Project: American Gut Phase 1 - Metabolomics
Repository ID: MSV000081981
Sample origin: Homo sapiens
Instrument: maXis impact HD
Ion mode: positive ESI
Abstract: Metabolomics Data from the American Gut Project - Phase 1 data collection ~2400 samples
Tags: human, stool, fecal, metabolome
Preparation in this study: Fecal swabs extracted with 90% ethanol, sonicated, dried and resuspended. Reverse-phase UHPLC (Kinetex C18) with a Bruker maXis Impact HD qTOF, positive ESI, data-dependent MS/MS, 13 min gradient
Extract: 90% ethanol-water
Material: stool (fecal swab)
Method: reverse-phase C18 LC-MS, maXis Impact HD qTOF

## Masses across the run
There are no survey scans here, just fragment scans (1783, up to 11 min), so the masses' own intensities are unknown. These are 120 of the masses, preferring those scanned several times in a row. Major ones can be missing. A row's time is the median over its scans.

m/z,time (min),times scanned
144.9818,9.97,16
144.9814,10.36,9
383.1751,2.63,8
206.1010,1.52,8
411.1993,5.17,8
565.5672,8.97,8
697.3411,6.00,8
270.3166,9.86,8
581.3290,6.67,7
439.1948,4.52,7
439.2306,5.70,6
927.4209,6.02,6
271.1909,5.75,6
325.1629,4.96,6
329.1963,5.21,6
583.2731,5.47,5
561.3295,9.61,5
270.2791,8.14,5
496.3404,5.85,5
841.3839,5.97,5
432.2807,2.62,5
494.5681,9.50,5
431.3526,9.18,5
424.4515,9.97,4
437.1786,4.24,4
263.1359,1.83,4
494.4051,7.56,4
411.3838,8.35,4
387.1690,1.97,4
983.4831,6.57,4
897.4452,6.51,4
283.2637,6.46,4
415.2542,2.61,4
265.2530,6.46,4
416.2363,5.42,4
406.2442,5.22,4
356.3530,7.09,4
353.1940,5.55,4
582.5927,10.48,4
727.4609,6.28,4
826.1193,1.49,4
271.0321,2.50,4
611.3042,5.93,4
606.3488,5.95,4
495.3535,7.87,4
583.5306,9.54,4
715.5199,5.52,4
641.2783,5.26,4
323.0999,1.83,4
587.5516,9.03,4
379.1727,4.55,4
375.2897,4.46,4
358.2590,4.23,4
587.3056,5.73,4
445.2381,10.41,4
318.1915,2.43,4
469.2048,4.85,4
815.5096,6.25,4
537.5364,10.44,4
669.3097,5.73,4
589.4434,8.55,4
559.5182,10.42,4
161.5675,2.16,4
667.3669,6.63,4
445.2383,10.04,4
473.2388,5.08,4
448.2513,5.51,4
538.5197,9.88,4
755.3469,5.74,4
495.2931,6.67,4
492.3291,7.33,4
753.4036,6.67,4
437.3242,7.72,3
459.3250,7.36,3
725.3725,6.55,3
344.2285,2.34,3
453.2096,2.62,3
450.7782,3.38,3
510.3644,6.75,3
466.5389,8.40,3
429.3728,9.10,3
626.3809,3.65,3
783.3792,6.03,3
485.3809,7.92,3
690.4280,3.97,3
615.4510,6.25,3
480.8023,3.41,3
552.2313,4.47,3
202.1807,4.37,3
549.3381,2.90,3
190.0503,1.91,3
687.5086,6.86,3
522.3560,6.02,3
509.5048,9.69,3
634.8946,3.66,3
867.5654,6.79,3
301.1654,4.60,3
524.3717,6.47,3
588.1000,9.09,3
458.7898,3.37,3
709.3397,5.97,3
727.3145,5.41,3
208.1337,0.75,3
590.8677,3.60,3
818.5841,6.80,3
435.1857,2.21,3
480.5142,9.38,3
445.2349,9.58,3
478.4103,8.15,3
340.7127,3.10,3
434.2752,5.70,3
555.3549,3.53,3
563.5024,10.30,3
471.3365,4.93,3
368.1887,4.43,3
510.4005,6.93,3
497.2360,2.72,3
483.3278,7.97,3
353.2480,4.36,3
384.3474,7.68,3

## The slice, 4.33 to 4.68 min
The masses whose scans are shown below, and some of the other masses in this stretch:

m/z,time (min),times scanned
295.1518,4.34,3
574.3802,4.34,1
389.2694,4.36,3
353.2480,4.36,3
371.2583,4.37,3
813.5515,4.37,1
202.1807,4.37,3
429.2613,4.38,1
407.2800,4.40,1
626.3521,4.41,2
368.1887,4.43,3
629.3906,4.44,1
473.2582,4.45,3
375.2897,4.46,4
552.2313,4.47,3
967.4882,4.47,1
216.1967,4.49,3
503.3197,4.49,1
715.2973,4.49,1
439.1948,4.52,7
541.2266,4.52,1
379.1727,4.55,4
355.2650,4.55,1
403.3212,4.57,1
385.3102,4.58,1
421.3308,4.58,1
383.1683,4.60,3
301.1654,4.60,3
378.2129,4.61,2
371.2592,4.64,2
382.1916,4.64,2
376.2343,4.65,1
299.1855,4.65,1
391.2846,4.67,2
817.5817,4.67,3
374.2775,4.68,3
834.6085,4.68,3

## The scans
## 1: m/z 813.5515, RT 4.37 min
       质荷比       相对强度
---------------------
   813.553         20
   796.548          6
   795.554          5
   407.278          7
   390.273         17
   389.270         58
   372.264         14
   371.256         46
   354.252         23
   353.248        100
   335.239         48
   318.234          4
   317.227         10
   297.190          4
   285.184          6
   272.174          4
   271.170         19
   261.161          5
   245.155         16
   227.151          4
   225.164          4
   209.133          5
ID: The ion is C48H77O10+. Class: Steroids and steroid derivatives.
Peak formulas, by exact mass: 209.133 = C16H17+; 245.155 = C16H21O2+; 271.170 = C18H23O2+; 317.227 = C24H29+; 335.239 = C24H31O+; 353.248 = C24H33O2+; 389.270 = C24H37O4+; 813.553 = precursor

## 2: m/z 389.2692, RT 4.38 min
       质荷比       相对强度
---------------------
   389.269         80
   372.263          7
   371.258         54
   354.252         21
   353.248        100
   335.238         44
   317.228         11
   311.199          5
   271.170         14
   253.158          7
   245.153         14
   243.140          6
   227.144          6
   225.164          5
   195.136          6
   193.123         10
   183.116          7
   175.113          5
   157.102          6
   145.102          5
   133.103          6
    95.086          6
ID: The ion is C24H37O4+. Class: Steroids and steroid derivatives.
Peak formulas, by exact mass: 95.086 = C7H11+; 145.102 = C11H13+; 157.102 = C12H13+; 193.123 = C12H17O2+; 225.164 = C17H21+; 227.144 = C16H19O+; 243.140 = C16H19O2+; 271.170 = C18H23O2+; 317.228 = C24H29+; 335.238 = C24H31O+ (3 H2O lost); 353.248 = C24H33O2+ (2 H2O lost); 371.258 = C24H35O3+ (H2O lost); 389.269 = precursor

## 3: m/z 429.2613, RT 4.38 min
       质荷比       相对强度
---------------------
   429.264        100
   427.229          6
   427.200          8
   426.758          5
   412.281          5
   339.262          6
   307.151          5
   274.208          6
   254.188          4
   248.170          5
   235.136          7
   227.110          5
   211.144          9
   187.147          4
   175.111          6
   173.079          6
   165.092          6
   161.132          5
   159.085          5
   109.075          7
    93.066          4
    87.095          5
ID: Ion formula probably C24H38NaO5+. A better scan would help confirm this.

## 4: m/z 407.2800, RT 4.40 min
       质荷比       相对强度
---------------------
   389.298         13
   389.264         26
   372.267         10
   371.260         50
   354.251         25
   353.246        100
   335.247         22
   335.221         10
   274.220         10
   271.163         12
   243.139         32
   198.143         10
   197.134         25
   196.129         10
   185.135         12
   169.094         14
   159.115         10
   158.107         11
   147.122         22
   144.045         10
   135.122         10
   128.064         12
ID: The ion is C24H39O5+.

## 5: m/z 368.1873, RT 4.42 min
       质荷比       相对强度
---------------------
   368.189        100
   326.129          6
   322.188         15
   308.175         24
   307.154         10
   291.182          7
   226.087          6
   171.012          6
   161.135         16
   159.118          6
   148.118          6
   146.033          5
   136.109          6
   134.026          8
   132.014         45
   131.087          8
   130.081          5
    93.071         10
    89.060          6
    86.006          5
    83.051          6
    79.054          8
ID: Ion formula probably C19H30NO4S+. A better scan would help confirm this.

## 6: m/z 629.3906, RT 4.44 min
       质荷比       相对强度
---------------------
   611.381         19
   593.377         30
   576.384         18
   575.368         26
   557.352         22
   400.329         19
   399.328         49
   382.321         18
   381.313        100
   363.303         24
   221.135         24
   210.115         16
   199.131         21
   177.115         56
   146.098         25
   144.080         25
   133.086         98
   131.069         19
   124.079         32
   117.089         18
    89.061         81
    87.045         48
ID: The ion is C33H57O11+. A better scan would help confirm this.

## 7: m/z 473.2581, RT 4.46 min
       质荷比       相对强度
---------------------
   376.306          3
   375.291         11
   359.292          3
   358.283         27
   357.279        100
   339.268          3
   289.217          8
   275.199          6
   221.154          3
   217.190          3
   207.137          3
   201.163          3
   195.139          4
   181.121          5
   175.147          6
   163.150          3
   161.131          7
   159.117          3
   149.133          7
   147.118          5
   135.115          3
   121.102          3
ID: Ion formula probably C24H41O7S+. A better scan would help confirm this. Much of the strong signal is not assigned to this ion.

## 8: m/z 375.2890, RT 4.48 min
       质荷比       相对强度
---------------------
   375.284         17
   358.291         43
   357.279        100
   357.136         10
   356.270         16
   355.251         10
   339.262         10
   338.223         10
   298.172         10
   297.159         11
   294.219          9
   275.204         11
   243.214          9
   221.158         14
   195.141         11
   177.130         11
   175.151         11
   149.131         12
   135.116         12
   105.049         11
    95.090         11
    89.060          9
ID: The ion is C24H39O3+.

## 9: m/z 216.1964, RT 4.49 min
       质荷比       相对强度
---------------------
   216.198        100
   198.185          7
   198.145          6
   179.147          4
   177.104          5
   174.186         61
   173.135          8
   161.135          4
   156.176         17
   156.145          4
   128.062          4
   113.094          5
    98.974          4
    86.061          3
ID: Mass differences fit H2O to 198.185, C2H2O to 174.186, C2H4O2 to 156.176. Formula candidates: C12H26NO2+, score 0.70. Under C12H26NO2+: fragment formulas: 198.185 C12H24NO+, 174.186 C10H24NO+, 156.176 C10H22N+, 86.061 C4H8NO+. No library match.

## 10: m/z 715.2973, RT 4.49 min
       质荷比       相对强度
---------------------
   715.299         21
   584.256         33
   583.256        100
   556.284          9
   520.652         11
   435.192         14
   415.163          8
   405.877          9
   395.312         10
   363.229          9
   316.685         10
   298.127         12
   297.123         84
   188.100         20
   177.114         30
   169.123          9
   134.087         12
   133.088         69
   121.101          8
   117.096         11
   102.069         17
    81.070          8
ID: Mass differences fit C5H8O4 to 583.256. Fragments with one fitting formula: 169.123 C10H17O2+, 121.101 C9H13+, 81.070 C6H9+. Formula: undetermined. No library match.

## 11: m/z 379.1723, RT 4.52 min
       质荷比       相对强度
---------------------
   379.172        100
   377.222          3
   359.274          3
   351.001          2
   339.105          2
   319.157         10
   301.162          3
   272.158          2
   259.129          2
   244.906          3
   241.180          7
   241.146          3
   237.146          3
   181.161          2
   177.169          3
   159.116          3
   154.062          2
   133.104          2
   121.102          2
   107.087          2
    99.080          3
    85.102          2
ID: Fragments with one fitting formula: 85.102 C6H13+. Formula: undetermined. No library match.

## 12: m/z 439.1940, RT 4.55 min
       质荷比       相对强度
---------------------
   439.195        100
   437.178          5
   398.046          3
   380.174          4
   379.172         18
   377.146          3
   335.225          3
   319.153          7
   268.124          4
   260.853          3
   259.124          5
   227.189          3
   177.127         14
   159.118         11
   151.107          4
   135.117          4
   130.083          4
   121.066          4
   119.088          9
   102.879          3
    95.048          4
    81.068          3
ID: Fragments with one fitting formula: 159.118 C12H15+, 135.117 C10H15+, 121.066 C8H9O+. Formula: undetermined. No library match.

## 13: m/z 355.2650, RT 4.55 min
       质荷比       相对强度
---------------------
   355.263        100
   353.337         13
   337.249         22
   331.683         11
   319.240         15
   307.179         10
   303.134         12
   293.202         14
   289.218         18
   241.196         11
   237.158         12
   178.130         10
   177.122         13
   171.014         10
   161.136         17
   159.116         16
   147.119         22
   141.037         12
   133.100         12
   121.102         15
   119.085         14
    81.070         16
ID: Ion formula probably C24H35O2+. A better scan would help confirm this.

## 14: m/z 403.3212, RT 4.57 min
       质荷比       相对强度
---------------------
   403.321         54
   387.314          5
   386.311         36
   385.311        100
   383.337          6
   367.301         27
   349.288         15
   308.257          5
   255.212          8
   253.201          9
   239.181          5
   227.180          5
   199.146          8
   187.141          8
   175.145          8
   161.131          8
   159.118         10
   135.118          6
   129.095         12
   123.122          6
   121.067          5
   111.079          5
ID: Ion C26H43O3+, likely [M+H]+ of C26H42O3; structure open.
Peak formulas, by exact mass: 159.118 = C12H15+; 227.180 = C17H23+; 255.212 = C19H27+; 367.301 = C26H39O+ (2 H2O lost); 385.311 = C26H41O2+ (H2O lost); 403.321 = precursor
Candidates for C26H42O3 [M+H]+, with the chance of each: CC(CCCC(C)(C)O)C1CCC2C(=CC=C3CC(O)CCC3=O)CCCC21C 0.14; CC(CCCC(C)(C)O)C1CCC2C(C=CC3=CC(O)CC(O)C3)=CCCC21C 0.13; something else 0.73

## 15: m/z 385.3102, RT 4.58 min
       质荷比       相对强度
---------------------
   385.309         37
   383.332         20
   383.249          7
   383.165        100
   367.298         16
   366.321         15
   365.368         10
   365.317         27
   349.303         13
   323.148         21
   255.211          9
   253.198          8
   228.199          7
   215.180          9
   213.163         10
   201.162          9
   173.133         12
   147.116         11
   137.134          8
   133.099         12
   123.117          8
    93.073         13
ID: Ion formula probably C26H41O2+. Much of the strong signal is not assigned to this ion.

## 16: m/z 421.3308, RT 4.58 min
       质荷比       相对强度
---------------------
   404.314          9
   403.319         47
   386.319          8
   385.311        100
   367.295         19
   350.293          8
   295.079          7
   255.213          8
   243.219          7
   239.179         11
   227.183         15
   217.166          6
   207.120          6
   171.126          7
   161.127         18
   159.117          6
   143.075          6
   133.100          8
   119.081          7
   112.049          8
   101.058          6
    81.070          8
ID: Ion C26H45O4+, likely [M+H]+ of C26H44O4; structure open.

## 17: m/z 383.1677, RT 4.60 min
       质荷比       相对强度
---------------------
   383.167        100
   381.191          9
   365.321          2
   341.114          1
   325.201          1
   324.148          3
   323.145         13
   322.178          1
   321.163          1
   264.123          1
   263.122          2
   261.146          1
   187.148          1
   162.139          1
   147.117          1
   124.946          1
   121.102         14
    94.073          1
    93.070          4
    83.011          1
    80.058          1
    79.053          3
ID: Ion formula probably C17H28NaO8+. A better scan would help confirm this.

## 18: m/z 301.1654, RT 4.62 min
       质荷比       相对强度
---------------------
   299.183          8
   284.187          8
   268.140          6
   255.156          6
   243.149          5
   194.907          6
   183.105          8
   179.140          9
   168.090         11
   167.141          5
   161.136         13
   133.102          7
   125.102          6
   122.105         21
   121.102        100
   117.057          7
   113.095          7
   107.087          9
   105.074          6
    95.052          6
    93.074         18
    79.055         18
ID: The ion is C15H25O6+. A better scan would help confirm this.
Peak formulas, by exact mass: 79.055 = C6H7+; 107.087 = C8H11+; 121.102 = C9H13+

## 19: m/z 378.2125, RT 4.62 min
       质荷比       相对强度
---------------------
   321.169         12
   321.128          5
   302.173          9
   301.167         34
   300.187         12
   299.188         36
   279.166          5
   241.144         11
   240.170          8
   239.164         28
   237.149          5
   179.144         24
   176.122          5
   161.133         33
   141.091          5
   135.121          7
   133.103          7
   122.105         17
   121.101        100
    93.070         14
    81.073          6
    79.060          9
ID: Ion C17H32NO8+, likely [M+NH4]+ of C17H28O8; structure open. Class: Carboxylic acids and derivatives.
Peak formulas, by exact mass: 93.070 = C7H9+; 121.101 = C9H13+; 141.091 = C8H13O2+; 161.133 = C12H17+; 179.144 = C12H19O+; 237.149 = C14H21O3+; 239.164 = C14H23O3+; 241.144 = C13H21O4+; 301.167 = C15H25O6+ (C2H7NO2 lost)
Candidates for C17H28O8 [M+NH4]+, with the chance of each: [5-acetyloxy-3,3-bis(2-acetyloxyethyl)pentyl] acetate, CC(=O)OCCC(CCOC(C)=O)(CCOC(C)=O)CCOC(C)=O 0.14; 4,6,8-triacetyloxynonan-2-yl acetate, CC(=O)OC(C)CC(CC(CC(C)OC(C)=O)OC(C)=O)OC(C)=O 0.11; [(2R,3R,4R,5S)-3,4,5-triacetyloxynonan-2-yl] acetate, CCCCC(OC(C)=O)C(OC(C)=O)C(OC(C)=O)C(C)OC(C)=O 0.06; CC(=O)OCC(CCCCCC(COC(C)=O)OC(C)=O)OC(C)=O (in silico) 0.03; something else 0.66

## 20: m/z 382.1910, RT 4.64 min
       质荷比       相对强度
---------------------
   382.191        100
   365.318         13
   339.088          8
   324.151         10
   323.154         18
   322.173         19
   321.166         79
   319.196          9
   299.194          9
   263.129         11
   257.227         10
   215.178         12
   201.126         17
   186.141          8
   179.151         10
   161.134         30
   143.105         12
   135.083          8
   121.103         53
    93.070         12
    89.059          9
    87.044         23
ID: Fragments with one fitting formula: 93.070 C7H9+, 87.044 C4H7O2+. Formula: undetermined. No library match.

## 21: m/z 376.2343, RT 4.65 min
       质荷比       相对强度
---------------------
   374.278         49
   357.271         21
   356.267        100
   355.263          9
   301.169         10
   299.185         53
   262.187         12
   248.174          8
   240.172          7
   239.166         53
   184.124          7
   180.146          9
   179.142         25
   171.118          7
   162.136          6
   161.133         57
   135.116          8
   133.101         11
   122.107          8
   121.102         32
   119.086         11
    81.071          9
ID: Ion formula probably C18H34NO7+.

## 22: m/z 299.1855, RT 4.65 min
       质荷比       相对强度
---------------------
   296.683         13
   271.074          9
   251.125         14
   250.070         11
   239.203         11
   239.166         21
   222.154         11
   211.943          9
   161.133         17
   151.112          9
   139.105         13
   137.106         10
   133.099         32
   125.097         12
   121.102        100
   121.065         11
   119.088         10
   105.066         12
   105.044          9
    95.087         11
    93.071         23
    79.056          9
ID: Tentatively Artemether, COC1OC2OC3(C)CCC4C(C)CCC(C1C)C24OO3 (C16H26O5, [M+H]+). Class: Prenol lipids.
Peak formulas, by exact mass: 95.087 = C7H11+; 121.065 = C8H9O+; 121.102 = C9H13+; 125.097 = C8H13O+; 151.112 = C10H15O+; 161.133 = C12H17+; 239.166 = C14H23O3+ (C2H4O2 lost)
Candidates for C16H26O5 [M+H]+, with the chance of each: Artemether, COC1OC2OC3(C)CCC4C(C)CCC(C1C)C24OO3 0.58; COC1OC(OC(C)=O)C23OCCC2C(C)CCC3C1C 0.10; something else 0.32

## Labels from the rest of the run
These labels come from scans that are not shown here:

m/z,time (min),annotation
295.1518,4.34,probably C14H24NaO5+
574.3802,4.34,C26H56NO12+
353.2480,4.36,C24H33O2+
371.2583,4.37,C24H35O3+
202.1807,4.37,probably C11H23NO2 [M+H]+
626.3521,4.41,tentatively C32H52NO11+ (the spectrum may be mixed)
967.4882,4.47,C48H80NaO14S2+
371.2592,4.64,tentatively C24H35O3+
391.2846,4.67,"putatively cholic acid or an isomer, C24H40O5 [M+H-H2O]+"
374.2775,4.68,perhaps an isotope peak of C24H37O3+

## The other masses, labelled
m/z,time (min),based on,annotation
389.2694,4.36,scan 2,C24H37O4+
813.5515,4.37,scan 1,C48H77O10+
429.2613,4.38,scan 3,tentatively C24H38NaO5+
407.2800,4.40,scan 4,probably C24H39O5+
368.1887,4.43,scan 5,tentatively C19H30NO4S+
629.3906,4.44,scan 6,probably C33H57O11+
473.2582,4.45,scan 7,tentatively C24H41O7S+ (the spectrum may be mixed)
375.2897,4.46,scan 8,probably C24H39O3+
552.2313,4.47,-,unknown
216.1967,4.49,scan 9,unknown
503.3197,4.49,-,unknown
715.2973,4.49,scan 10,unknown
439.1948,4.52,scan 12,unknown
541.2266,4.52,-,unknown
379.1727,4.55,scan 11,unknown
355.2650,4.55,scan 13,tentatively C24H35O2+
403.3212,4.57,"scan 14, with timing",probably [M+H-H2O]+ of the molecule that gives 421.3308 (C26H44O4)
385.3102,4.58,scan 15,tentatively C26H41O2+ (the spectrum may be mixed)
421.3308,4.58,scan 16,probably C26H44O4 [M+H]+
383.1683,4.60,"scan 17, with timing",probably [M+Na]+ of the molecule that gives 378.2129 (C17H28O8)
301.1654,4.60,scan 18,probably C15H25O6+
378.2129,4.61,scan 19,probably C17H28O8 [M+NH4]+
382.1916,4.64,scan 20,unknown
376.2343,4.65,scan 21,tentatively C18H34NO7+
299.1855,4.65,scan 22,"tentatively Artemether, C16H26O5 [M+H]+"
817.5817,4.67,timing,probably [2M+H]+ of the molecule that gives 391.2846 (putatively cholic acid or an isomer)
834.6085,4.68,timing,probably [2M+NH4]+ of the molecule that gives 391.2846 (putatively cholic acid or an isomer)

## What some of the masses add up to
- At 4.58 min, 2 masses probably come from one molecule, C26H44O4: 421.3308 [M+H]+ and 403.3212 [M+H-H2O]+.
- At 4.61 min, 2 masses probably come from one molecule, C17H28O8: 378.2129 [M+NH4]+ and 383.1683 [M+Na]+.
- At 4.67 min, 3 masses probably come from one molecule, putatively cholic acid or an isomer (C24H40O5): 391.2846 [M+H-H2O]+, 817.5817 [2M+H]+ and 834.6085 [2M+NH4]+.